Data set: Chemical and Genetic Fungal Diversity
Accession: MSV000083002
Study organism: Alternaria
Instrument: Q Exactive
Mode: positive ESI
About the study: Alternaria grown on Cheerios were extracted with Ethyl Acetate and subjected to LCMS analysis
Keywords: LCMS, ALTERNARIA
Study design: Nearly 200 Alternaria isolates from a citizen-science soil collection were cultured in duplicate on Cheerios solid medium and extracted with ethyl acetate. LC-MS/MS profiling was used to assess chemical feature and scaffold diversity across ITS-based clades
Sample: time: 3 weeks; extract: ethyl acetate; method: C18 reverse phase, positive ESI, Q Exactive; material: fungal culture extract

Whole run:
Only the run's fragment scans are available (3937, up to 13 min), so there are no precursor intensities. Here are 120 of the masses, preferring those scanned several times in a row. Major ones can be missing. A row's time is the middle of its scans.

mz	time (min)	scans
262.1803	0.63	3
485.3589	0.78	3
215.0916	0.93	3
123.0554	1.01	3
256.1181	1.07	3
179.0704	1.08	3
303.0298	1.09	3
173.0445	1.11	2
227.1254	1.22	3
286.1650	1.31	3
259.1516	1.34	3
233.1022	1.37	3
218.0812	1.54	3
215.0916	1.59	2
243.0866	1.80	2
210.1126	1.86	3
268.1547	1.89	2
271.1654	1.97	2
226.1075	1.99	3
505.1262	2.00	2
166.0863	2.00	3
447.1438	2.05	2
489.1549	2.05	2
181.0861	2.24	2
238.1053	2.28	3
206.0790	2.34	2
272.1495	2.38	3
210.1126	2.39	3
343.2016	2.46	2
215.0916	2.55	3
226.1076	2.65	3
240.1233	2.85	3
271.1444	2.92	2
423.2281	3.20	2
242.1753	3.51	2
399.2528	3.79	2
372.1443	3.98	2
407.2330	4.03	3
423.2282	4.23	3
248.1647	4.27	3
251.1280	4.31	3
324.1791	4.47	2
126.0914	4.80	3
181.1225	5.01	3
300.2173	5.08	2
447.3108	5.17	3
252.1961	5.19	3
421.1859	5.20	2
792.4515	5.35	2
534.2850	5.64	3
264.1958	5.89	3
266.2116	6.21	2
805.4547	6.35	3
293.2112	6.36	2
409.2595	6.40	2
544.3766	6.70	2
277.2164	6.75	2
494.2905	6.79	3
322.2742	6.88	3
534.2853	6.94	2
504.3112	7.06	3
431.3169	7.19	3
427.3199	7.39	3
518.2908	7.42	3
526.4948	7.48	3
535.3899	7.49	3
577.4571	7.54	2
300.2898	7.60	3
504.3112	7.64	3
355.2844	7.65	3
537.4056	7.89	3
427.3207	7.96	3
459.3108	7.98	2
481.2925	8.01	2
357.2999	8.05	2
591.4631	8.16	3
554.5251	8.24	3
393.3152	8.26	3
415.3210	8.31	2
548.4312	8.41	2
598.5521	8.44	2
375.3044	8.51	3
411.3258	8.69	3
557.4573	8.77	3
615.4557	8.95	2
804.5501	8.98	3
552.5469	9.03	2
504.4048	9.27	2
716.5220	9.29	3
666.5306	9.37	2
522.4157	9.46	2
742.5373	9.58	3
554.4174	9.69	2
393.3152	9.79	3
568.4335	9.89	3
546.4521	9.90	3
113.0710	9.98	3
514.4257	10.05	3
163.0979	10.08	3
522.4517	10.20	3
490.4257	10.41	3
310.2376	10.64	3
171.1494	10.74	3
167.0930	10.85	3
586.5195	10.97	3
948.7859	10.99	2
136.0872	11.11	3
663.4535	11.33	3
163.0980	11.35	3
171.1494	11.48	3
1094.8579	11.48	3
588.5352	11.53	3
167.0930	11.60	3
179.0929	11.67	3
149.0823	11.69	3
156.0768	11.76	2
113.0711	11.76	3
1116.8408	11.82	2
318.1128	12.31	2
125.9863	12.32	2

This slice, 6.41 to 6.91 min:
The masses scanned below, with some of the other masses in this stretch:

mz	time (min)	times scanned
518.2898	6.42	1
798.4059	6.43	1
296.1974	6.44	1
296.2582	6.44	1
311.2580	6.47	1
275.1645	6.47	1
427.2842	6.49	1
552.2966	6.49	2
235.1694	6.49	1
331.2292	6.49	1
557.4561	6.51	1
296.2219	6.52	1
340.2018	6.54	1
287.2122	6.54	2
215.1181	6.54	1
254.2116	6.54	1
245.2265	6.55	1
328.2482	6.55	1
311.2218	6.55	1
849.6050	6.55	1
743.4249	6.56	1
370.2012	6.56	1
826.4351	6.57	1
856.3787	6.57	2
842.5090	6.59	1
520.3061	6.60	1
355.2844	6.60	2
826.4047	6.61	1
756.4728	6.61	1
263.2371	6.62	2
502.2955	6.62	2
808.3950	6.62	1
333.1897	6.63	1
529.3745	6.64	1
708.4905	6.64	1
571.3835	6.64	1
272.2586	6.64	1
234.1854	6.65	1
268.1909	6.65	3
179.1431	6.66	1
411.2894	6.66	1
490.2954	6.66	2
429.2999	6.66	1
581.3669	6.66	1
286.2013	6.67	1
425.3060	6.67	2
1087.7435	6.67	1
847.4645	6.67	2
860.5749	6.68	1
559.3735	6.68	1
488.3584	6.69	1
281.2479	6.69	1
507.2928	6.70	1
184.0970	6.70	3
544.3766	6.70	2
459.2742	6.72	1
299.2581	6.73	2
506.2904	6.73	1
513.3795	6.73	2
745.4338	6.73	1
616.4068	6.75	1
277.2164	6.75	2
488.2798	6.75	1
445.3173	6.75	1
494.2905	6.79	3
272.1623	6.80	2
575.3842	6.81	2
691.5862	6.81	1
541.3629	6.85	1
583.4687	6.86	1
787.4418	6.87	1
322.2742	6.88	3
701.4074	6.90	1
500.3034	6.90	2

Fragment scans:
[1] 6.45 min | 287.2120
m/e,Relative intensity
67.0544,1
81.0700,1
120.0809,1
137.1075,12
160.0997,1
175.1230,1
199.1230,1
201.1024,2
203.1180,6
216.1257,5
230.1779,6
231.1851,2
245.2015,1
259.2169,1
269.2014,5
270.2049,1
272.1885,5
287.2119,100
The ion is C18H27N2O+. Confidence 0.95.
Assigned peaks: 67.0544 C5H7+ | 81.0700 C6H9+ | 120.0809 C8H10N+ (loss of C10H17NO) | 137.1075 C8H13N2+ (loss of C10H14O) | 175.1230 C11H15N2+ (loss of C7H12O) | 199.1230 C13H15N2+ (loss of C5H12O) | 201.1024 C12H13N2O+ (loss of C6H14) | 203.1180 C12H15N2O+ (loss of C6H12) | 216.1257 C13H16N2O+• | 230.1779 C15H22N2+• | 231.1851 C15H23N2+ (loss of C3H4O) | 245.2015 C16H25N2+ (loss of C2H2O) | 259.2169 C17H27N2+ (loss of CO) | 269.2014 C18H25N2+ (loss of H2O) | 272.1885 C17H24N2O+• | 287.2119 precursor

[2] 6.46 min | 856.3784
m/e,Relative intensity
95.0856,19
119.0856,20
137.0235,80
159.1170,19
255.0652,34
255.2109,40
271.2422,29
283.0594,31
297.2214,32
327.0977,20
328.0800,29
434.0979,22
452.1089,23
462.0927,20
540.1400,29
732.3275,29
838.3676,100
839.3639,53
Neutral losses: H2O to 838.3676. Fragments with one fitting formula: 159.1170 C12H15+, 119.0856 C9H11+, 95.0856 C7H11+. Formula: undetermined. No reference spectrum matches.

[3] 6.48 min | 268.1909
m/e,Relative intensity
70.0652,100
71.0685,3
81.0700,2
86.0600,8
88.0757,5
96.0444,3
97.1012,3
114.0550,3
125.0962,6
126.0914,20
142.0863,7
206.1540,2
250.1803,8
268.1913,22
The ion is C15H26NO3+. Confidence 1.00.
Assigned peaks: 70.0652 C4H8N+ (loss of C11H18O3) | 86.0600 C4H8NO+ (loss of C11H18O2) | 88.0757 C4H10NO+ (loss of C11H16O2) | 125.0962 C8H13O+ (loss of C7H13NO2) | 126.0914 C7H12NO+ (loss of C8H14O2) | 142.0863 C7H12NO2+ (loss of C8H14O) | 250.1803 C15H24NO2+ (loss of H2O) | 268.1913 precursor

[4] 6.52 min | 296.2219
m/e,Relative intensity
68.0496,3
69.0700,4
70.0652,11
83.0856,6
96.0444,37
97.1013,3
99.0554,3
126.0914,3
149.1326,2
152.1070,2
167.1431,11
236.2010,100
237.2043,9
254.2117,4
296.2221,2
C17H30NO3+; most likely C17H29NO3 as [M+H]+. No structure assigned. Confidence 0.97. Class: Carboxylic acids and derivatives.
Assigned peaks: 69.0700 C5H9+ | 70.0652 C4H8N+ | 83.0856 C6H11+ | 96.0444 C5H6NO+ | 167.1431 C11H19O+ (loss of C6H11NO2) | 236.2010 C15H26NO+ (loss of C2H4O2) | 296.2221 precursor

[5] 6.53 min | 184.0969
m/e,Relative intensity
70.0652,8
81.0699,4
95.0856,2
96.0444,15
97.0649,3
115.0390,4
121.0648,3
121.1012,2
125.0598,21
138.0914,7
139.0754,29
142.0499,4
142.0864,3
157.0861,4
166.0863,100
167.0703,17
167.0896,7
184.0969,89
C9H14NO3+; most likely C9H13NO3 as [M+H]+. No structure assigned. Confidence 0.80.
Assigned peaks: 70.0652 C4H8N+ (loss of C5H6O3) | 96.0444 C5H6NO+ (loss of C4H8O2) | 115.0390 C5H7O3+ (loss of C4H7N) | 125.0598 C7H9O2+ (loss of C2H5NO) | 138.0914 C8H12NO+ (loss of CH2O2) | 139.0754 C8H11O2+ (loss of CH3NO) | 166.0863 C9H12NO2+ (loss of H2O) | 167.0703 C9H11O3+ (loss of NH3) | 184.0969 precursor
Possible structures for C9H13NO3 [M+H]+ (probability): 16% 3-Aipta, CC(=O)C1=C(O)C(C(C)C)NC1=O | 84% not listed

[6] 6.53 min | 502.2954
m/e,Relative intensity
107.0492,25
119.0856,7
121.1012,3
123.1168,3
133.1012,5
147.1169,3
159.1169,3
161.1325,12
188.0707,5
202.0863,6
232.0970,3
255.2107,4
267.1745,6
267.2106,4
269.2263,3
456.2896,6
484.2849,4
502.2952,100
The ion is C32H40NO4+. Confidence 1.00.
Assigned peaks: 107.0492 C7H7O+ | 119.0856 C9H11+ | 121.1012 C9H13+ | 123.1168 C9H15+ | 133.1012 C10H13+ | 147.1169 C11H15+ | 159.1169 C12H15+ | 161.1325 C12H17+ | 188.0707 C11H10NO2+ | 202.0863 C12H12NO2+ | 232.0970 C13H14NO3+ | 255.2107 C19H27+ | 267.1745 C19H23O+ | 267.2106 C20H27+ | 269.2263 C20H29+ | 456.2896 C31H38NO2+ (loss of CH2O2) | 484.2849 C32H38NO3+ (loss of H2O) | 502.2952 precursor

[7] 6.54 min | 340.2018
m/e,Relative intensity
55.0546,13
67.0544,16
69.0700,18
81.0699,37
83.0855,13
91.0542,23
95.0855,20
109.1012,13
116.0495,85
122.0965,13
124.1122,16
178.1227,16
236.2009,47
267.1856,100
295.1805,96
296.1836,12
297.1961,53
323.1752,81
Best ion formula, uncertain: C20H26N3O2+. Confidence 0.83.
Assigned peaks: 55.0546 C4H7+ | 67.0544 C5H7+ | 69.0700 C5H9+ | 81.0699 C6H9+ | 83.0855 C6H11+ | 91.0542 C7H7+ | 95.0855 C7H11+ | 109.1012 C8H13+ | 116.0495 C8H6N+ | 122.0965 C8H12N+ | 124.1122 C8H14N+ | 178.1227 C11H16NO+ (loss of C9H10N2O) | 267.1856 C18H23N2+ (loss of C2H3NO2) | 295.1805 C19H23N2O+ (loss of CH3NO) | 297.1961 C19H25N2O+ (loss of HNCO) | 323.1752 C20H23N2O2+ (loss of NH3)

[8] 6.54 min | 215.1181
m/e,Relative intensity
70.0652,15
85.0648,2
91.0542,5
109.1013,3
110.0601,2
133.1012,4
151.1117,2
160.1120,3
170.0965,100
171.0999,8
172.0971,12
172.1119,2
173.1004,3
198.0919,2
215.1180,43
C13H15N2O+; most likely C13H14N2O as [M+H]+. No structure assigned. Confidence 0.86.
Assigned peaks: 70.0652 C4H8N+ (loss of C9H7NO) | 91.0542 C7H7+ (loss of C6H8N2O) | 133.1012 C10H13+ (loss of C3H2N2O) | 170.0965 C12H12N+ (loss of CH3NO) | 215.1180 precursor
Possible structures for C13H14N2O [M+H]+ (probability): 21% N-(2,3,4,9-tetrahydro-1H-carbazol-1-yl)formamide, O=CNC1CCCc2c1[nH]c1ccccc21 | 6% 2,3,4,9-tetrahydro-1H-carbazole-1-carboxamide, NC(=O)C1CCCc2c1[nH]c1ccccc21 | 3% O=CN1CCCC1c1c[nH]c2ccccc12 (in silico) | 3% N-(2,3,4,9-tetrahydro-1H-carbazol-4-yl)formamide, O=CNC1CCCc2[nH]c3ccccc3c21 | 67% not listed

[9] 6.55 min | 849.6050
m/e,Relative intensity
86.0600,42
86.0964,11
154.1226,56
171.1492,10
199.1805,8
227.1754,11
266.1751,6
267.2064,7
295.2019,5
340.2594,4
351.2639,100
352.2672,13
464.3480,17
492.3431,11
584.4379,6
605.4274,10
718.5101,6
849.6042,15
Fragments with one fitting formula: 171.1492 C9H19N2O+, 154.1226 C9H16NO+, 86.0964 C5H12N+, 86.0600 C4H8NO+. Formula: undetermined. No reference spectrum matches.

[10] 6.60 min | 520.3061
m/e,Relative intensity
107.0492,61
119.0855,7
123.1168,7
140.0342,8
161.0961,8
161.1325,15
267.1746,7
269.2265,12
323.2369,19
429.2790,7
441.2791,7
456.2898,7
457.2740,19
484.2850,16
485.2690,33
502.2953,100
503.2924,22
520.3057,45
The ion is C32H42NO5+. Confidence 1.00.
Assigned peaks: 107.0492 C7H7O+ | 119.0855 C9H11+ | 123.1168 C9H15+ | 140.0342 C6H6NO3+ | 161.0961 C11H13O+ | 161.1325 C12H17+ | 267.1746 C19H23O+ | 269.2265 C20H29+ | 323.2369 C23H31O+ (loss of C9H11NO4) | 429.2790 C30H37O2+ (loss of C2H5NO3) | 441.2791 C31H37O2+ (loss of CH5NO3) | 456.2898 C31H38NO2+ (loss of CH2O2 + H2O) | 457.2740 C31H37O3+ (loss of CH5NO2) | 484.2850 C32H38NO3+ (loss of 2 H2O) | 485.2690 C32H37O4+ (loss of H2O + NH3) | 502.2953 C32H40NO4+ (loss of H2O) | 520.3057 precursor

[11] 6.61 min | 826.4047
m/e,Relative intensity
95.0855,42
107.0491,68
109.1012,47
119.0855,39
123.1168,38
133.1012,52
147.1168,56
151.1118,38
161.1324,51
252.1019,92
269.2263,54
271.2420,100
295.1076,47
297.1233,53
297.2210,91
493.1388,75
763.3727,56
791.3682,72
Neutral losses: H2O + NH3 to 791.3682. Fragments with one fitting formula: 161.1324 C12H17+, 151.1118 C10H15O+, 147.1168 C11H15+, 133.1012 C10H13+, 123.1168 C9H15+, 119.0855 C9H11+, 109.1012 C8H13+, 107.0491 C7H7O+, 95.0855 C7H11+. Formula: undetermined. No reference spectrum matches.

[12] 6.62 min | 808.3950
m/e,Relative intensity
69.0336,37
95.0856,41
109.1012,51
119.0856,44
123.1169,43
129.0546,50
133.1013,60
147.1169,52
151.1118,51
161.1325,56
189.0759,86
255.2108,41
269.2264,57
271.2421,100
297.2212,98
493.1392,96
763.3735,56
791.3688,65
Neutral losses: NH3 to 791.3688, CH3NO to 763.3735. Fragments with one fitting formula: 161.1325 C12H17+, 151.1118 C10H15O+, 147.1169 C11H15+, 133.1013 C10H13+, 129.0546 C6H9O3+, 123.1169 C9H15+, 119.0856 C9H11+, 109.1012 C8H13+, 95.0856 C7H11+, 69.0336 C4H5O+. Formula: undetermined. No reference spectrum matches.

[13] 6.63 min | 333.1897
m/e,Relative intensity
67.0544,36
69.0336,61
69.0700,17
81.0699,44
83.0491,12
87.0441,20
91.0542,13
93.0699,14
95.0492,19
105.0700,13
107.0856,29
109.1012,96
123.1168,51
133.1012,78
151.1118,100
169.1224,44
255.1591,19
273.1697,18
Neutral losses: C2H4O2 to 273.1697. Fragments with one fitting formula: 169.1224 C10H17O2+, 151.1118 C10H15O+, 133.1012 C10H13+, 123.1168 C9H15+, 109.1012 C8H13+, 107.0856 C8H11+, 105.0700 C8H9+, 95.0492 C6H7O+, 93.0699 C7H9+, 91.0542 C7H7+, 87.0441 C4H7O2+, 83.0491 C5H7O+, 81.0699 C6H9+, 69.0700 C5H9+, 69.0336 C4H5O+, 67.0544 C5H7+. Formula: undetermined. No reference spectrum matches.

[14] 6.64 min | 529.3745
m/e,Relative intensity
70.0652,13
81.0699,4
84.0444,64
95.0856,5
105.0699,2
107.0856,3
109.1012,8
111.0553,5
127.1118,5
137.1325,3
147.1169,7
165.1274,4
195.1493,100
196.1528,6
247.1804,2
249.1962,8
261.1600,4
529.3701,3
Fragments with one fitting formula: 147.1169 C11H15+, 127.1118 C8H15O+, 111.0553 C5H7N2O+, 109.1012 C8H13+, 95.0856 C7H11+, 84.0444 C4H6NO+, 70.0652 C4H8N+. Often a marker: 84.0444 (glutamate or glutamine fragment); isomers are possible. Candidate ion formulas, none certain: C30H49N4O4+, score 0.18. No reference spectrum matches.

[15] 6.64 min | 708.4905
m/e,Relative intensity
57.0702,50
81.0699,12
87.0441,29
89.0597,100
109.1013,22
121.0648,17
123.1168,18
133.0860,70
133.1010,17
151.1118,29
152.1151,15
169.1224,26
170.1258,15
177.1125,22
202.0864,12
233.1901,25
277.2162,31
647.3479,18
[M+NH4]+ of C36H66O12; best candidate, uncertain: Octoxynol-11, CC(C)(C)CC(C)(C)c1ccc(OCCOCCOCCOCCOCCOCCOCCOCCOCCOCCOCCO)cc1. Confidence 0.69. Class: Benzene and substituted derivatives. This scan alone may not settle the call.
Assigned peaks: 57.0702 C4H9+ | 81.0699 C6H9+ | 87.0441 C4H7O2+ | 89.0597 C4H9O2+ | 109.1013 C8H13+ | 121.0648 C8H9O+ | 123.1168 C9H15+ | 133.0860 C6H13O3+ | 133.1010 C10H13+ | 151.1118 C10H15O+ | 169.1224 C10H17O2+ | 177.1125 C8H17O4+ | 202.0864 C12H12NO2+ | 233.1901 C16H25O+ | 277.2162 C18H29O2+
Possible structures for C36H66O12 [M+NH4]+ (probability): 69% Octoxynol-11, CC(C)(C)CC(C)(C)c1ccc(OCCOCCOCCOCCOCCOCCOCCOCCOCCOCCOCCO)cc1 | 3% CCCCCCCCc1ccc(OCCOCCOCCOCCOCCOCCOCCOCCOCCOCCOCCO)cc1 | 28% not listed

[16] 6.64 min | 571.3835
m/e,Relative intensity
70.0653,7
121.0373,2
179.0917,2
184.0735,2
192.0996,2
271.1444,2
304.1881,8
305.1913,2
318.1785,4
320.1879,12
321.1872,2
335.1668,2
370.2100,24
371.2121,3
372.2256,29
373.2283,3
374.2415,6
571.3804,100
Fragments with one fitting formula: 70.0653 C4H8N+. Often a marker: 70.0653 (proline immonium); isomers are possible. Formula: undetermined. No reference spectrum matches.

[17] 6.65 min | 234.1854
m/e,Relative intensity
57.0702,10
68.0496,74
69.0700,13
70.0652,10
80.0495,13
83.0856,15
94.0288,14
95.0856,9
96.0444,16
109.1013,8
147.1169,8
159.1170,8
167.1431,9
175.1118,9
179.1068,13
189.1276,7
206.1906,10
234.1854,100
The ion is C15H24NO+. Confidence 0.98.
Assigned peaks: 57.0702 C4H9+ (loss of C11H15NO) | 68.0496 C4H6N+ (loss of C11H18O) | 69.0700 C5H9+ (loss of C10H15NO) | 70.0652 C4H8N+ (loss of C11H16O) | 80.0495 C5H6N+ (loss of C10H18O) | 83.0856 C6H11+ (loss of C9H13NO) | 94.0288 C5H4NO+ (loss of C10H20) | 95.0856 C7H11+ (loss of C8H13NO) | 96.0444 C5H6NO+ (loss of C10H18) | 109.1013 C8H13+ (loss of C7H11NO) | 147.1169 C11H15+ (loss of C4H9NO) | 159.1170 C12H15+ (loss of C3H9NO) | 167.1431 C11H19O+ (loss of C4H5N) | 175.1118 C12H15O+ (loss of C3H9N) | 189.1276 C13H17O+ (loss of C2H7N) | 206.1906 C14H24N+ (loss of CO) | 234.1854 precursor

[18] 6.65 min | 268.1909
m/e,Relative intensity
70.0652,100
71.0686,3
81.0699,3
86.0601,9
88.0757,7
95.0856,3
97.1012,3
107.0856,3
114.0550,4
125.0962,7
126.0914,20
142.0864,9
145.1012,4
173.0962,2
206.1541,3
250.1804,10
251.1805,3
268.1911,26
The ion is C15H26NO3+. Confidence 1.00.
Assigned peaks: 70.0652 C4H8N+ (loss of C11H18O3) | 86.0601 C4H8NO+ (loss of C11H18O2) | 88.0757 C4H10NO+ (loss of C11H16O2) | 125.0962 C8H13O+ (loss of C7H13NO2) | 126.0914 C7H12NO+ (loss of C8H14O2) | 142.0864 C7H12NO2+ (loss of C8H14O) | 145.1012 C11H13+ | 250.1804 C15H24NO2+ (loss of H2O) | 268.1911 precursor

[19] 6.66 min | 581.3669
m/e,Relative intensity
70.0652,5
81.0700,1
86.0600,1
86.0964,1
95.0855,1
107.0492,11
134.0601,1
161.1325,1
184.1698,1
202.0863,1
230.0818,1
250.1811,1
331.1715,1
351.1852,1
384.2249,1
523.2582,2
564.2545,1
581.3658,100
Fragments with one fitting formula: 161.1325 C12H17+, 107.0492 C7H7O+, 95.0855 C7H11+, 86.0964 C5H12N+, 86.0600 C4H8NO+, 81.0700 C6H9+, 70.0652 C4H8N+. Often a marker: 70.0652 (proline immonium); isomers are possible. Formula: undetermined. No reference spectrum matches.

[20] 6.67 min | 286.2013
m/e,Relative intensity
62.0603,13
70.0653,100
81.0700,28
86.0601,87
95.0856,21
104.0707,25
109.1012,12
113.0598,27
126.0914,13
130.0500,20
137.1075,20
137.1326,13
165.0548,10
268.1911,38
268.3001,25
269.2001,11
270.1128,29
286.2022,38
The ion is C15H28NO4+. Confidence 1.00.
Assigned peaks: 62.0603 C2H8NO+ | 70.0653 C4H8N+ | 81.0700 C6H9+ | 86.0601 C4H8NO+ | 95.0856 C7H11+ (loss of C8H17NO4) | 104.0707 C4H10NO2+ (loss of C11H18O2) | 109.1012 C8H13+ (loss of C7H15NO4) | 113.0598 C6H9O2+ (loss of C9H19NO2) | 126.0914 C7H12NO+ (loss of C8H16O3) | 130.0500 C5H8NO3+ (loss of C10H20O) | 137.1326 C10H17+ (loss of C5H11NO4) | 268.1911 C15H26NO3+ (loss of H2O) | 286.2022 precursor

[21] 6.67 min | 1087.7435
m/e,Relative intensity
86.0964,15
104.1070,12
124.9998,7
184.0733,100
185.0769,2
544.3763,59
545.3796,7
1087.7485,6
Possibly a dimer of the ion at 544.3763. Fragments with one fitting formula: 104.1070 C5H14NO+, 86.0964 C5H12N+. Formula: undetermined. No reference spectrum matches.

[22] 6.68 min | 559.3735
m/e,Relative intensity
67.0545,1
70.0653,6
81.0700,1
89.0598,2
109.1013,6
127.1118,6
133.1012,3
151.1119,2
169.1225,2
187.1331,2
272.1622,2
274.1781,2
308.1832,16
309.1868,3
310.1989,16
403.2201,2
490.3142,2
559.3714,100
Fragments with one fitting formula: 169.1225 C10H17O2+, 151.1119 C10H15O+, 133.1012 C10H13+, 127.1118 C8H15O+, 109.1013 C8H13+, 89.0598 C4H9O2+, 81.0700 C6H9+, 70.0653 C4H8N+, 67.0545 C5H7+. Often a marker: 70.0653 (proline immonium); isomers are possible. Formula: undetermined. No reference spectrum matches.

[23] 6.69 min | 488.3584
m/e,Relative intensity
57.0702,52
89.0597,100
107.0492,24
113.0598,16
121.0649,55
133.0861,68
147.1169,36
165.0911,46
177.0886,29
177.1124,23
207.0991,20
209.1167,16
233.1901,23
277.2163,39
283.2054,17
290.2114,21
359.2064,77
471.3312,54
[M+NH4]+ of C26H46O7; best candidate, uncertain: CC(C)(C)CC(C)(C)c1ccc(OCCOCCOCCOCCOCCOCCO)cc1. Confidence 0.67.
Assigned peaks: 57.0702 C4H9+ | 107.0492 C7H7O+ | 113.0598 C6H9O2+ | 121.0649 C8H9O+ | 147.1169 C11H15+ | 165.0911 C10H13O2+ | 209.1167 C12H17O3+ | 233.1901 C16H25O+ | 359.2064 C18H31O7+ (loss of C8H19N) | 471.3312 C26H47O7+ (loss of NH3)
Possible structures for C26H46O7 [M+NH4]+ (probability): 67% CC(C)(C)CC(C)(C)c1ccc(OCCOCCOCCOCCOCCOCCO)cc1 | 33% not listed

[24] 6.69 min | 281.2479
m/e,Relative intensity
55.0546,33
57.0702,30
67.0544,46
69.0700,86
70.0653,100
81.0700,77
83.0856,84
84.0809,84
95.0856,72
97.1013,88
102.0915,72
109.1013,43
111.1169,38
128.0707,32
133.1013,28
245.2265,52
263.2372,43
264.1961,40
Neutral losses: H2O to 263.2372, 2 H2O to 245.2265. Fragments with one fitting formula: 111.1169 C8H15+, 109.1013 C8H13+, 97.1013 C7H13+, 95.0856 C7H11+, 83.0856 C6H11+, 81.0700 C6H9+, 70.0653 C4H8N+, 69.0700 C5H9+, 67.0544 C5H7+, 57.0702 C4H9+, 55.0546 C4H7+. Often a marker: 70.0653 (proline immonium); isomers are possible. Formula: undetermined. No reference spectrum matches.

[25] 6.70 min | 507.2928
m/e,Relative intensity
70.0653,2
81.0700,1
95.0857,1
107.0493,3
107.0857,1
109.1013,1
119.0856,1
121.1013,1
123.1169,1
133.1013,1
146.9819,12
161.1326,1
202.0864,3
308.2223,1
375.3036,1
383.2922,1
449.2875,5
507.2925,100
Fragments with one fitting formula: 161.1326 C12H17+, 133.1013 C10H13+, 123.1169 C9H15+, 121.1013 C9H13+, 119.0856 C9H11+, 109.1013 C8H13+, 107.0857 C8H11+, 107.0493 C7H7O+, 95.0857 C7H11+, 81.0700 C6H9+, 70.0653 C4H8N+. Formula: undetermined. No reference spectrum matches.

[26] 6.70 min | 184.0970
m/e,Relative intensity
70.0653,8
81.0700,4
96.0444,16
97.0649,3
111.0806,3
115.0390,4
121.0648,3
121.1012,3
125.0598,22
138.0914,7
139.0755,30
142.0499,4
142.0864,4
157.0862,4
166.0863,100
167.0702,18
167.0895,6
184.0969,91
C9H14NO3+; most likely C9H13NO3 as [M+H]+. No structure assigned. Confidence 0.80.
Assigned peaks: 70.0653 C4H8N+ (loss of C5H6O3) | 96.0444 C5H6NO+ (loss of C4H8O2) | 115.0390 C5H7O3+ (loss of C4H7N) | 125.0598 C7H9O2+ (loss of C2H5NO) | 138.0914 C8H12NO+ (loss of CH2O2) | 139.0755 C8H11O2+ (loss of CH3NO) | 142.0499 C6H8NO3+ (loss of C3H6) | 166.0863 C9H12NO2+ (loss of H2O) | 167.0702 C9H11O3+ (loss of NH3) | 184.0969 precursor
Possible structures for C9H13NO3 [M+H]+ (probability): 16% 3-Aipta, CC(=O)C1=C(O)C(C(C)C)NC1=O | 84% not listed

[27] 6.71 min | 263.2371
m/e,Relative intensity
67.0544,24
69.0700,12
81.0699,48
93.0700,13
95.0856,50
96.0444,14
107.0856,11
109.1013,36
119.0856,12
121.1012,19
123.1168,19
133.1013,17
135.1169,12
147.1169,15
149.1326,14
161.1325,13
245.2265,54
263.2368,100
The ion is best explained as C18H31O+.
Assigned peaks: 67.0544 C5H7+ (loss of C13H24O) | 69.0700 C5H9+ (loss of C13H22O) | 81.0699 C6H9+ (loss of C12H22O) | 93.0700 C7H9+ (loss of C11H22O) | 95.0856 C7H11+ (loss of C11H20O) | 107.0856 C8H11+ (loss of C10H20O) | 109.1013 C8H13+ (loss of C10H18O) | 119.0856 C9H11+ (loss of C9H20O) | 121.1012 C9H13+ (loss of C9H18O) | 123.1168 C9H15+ (loss of C9H16O) | 133.1013 C10H13+ (loss of C8H18O) | 135.1169 C10H15+ (loss of C8H16O) | 147.1169 C11H15+ (loss of C7H16O) | 149.1326 C11H17+ (loss of C7H14O) | 161.1325 C12H17+ (loss of C6H14O) | 245.2265 C18H29+ (loss of H2O) | 263.2368 precursor

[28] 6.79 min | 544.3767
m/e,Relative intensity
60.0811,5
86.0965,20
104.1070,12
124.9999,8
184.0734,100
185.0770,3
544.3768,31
The ion is C29H55NO6P+. Confidence 0.97.
Assigned peaks: 60.0811 C3H10N+ | 86.0965 C5H12N+ | 104.1070 C5H14NO+ | 124.9999 C2H6O4P+ | 184.0734 C5H15NO4P+ | 544.3768 precursor
Possible structures for C29H55NO6P [M]+ (probability): 11% CC1CC=CCCC=CCCCCCCCCCCCCC(OP(=O)(O)OCC[N+](C)(C)C)CC(=O)O1 | 89% not listed

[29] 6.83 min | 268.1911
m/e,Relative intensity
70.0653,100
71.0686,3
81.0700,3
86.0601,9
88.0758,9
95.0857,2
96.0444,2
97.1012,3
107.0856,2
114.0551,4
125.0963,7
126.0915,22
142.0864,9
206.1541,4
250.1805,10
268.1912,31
The ion is C15H26NO3+. Confidence 1.00.
Assigned peaks: 70.0653 C4H8N+ (loss of C11H18O3) | 86.0601 C4H8NO+ (loss of C11H18O2) | 88.0758 C4H10NO+ (loss of C11H16O2) | 114.0551 C5H8NO2+ (loss of C10H18O) | 125.0963 C8H13O+ (loss of C7H13NO2) | 126.0915 C7H12NO+ (loss of C8H14O2) | 142.0864 C7H12NO2+ (loss of C8H14O) | 250.1805 C15H24NO2+ (loss of H2O) | 268.1912 precursor
Possible structures for C15H25NO3 [M+H]+ (probability): 8% 1-(2-hydroxypyrrolidin-1-yl)-2-methyldec-8-ene-1,3-dione, CC=CCCCCC(=O)C(C)C(=O)N1CCCC1O | 4% CC=CC(O)CCCC1OC2CCCN2C(=O)C1C | 88% not listed

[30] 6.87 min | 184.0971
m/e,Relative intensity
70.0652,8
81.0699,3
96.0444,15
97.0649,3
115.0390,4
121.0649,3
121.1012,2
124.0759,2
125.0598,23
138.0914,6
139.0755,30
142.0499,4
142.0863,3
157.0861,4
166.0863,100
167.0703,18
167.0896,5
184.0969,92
The ion is C9H14NO3+. Confidence 1.00.
Assigned peaks: 70.0652 C4H8N+ (loss of C5H6O3) | 96.0444 C5H6NO+ (loss of C4H8O2) | 115.0390 C5H7O3+ (loss of C4H7N) | 125.0598 C7H9O2+ (loss of C2H5NO) | 138.0914 C8H12NO+ (loss of CH2O2) | 139.0755 C8H11O2+ (loss of CH3NO) | 157.0861 C8H13O3+ (loss of HCN) | 166.0863 C9H12NO2+ (loss of H2O) | 167.0703 C9H11O3+ (loss of NH3) | 184.0969 precursor

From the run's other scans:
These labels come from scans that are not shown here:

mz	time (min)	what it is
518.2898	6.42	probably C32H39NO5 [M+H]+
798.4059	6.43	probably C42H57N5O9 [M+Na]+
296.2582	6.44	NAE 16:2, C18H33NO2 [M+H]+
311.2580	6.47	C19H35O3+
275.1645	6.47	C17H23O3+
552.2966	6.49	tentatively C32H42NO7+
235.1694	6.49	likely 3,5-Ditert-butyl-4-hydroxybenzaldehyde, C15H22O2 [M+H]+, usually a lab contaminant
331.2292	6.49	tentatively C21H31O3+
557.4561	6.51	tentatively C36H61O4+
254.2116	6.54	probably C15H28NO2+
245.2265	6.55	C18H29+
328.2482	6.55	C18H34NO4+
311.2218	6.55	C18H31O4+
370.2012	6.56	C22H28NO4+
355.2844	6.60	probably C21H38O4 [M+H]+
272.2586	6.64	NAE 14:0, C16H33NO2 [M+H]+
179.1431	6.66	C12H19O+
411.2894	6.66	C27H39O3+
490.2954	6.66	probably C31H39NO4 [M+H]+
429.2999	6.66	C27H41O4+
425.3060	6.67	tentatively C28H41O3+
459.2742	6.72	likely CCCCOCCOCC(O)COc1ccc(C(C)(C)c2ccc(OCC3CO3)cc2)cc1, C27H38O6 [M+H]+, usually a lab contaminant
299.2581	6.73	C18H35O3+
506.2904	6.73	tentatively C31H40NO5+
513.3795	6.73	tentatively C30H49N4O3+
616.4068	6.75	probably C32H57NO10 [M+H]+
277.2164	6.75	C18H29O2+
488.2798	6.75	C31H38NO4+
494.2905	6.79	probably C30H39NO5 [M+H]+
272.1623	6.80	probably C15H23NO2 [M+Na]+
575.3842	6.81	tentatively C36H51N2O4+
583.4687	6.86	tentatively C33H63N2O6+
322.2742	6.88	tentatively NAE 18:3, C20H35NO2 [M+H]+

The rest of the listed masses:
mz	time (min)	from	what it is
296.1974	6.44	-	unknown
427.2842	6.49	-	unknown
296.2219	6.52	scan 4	probably C17H29NO3 [M+H]+
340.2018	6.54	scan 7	tentatively C20H26N3O2+
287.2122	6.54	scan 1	C18H27N2O+
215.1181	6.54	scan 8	probably C13H14N2O [M+H]+
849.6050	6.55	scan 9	unknown
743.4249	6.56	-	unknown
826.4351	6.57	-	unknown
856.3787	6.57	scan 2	unknown
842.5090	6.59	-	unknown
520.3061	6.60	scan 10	C32H42NO5+
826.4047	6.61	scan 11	unknown
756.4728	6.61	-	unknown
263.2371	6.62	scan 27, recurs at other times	C18H31O+ (perhaps background, or a peak's tail)
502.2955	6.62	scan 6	C32H40NO4+
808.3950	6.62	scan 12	unknown
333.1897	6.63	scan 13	unknown
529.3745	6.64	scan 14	unknown
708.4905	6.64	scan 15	tentatively Octoxynol-11, C36H66O12 [M+NH4]+, usually a lab contaminant
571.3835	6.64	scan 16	unknown
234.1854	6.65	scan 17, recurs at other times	C15H24NO+ (perhaps background, or a peak's tail)
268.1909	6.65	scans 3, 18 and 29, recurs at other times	C15H26NO3+ (perhaps background, or a peak's tail)
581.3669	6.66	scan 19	unknown
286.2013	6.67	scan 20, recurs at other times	C15H28NO4+ (perhaps background, or a peak's tail)
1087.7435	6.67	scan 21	unknown
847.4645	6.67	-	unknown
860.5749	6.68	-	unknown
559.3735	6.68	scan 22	unknown
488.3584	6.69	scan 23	tentatively CC(C)(C)CC(C)(C)c1ccc(OCCOCCOCCOCCOCCOCCO)cc1, C26H46O7 [M+NH4]+, usually a lab contaminant
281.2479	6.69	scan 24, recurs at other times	unknown (perhaps background, or a peak's tail)
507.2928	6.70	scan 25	unknown
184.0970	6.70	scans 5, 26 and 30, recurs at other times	probably C9H13NO3 [M+H]+ (perhaps background, or a peak's tail)
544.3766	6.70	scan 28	C29H55NO6P+
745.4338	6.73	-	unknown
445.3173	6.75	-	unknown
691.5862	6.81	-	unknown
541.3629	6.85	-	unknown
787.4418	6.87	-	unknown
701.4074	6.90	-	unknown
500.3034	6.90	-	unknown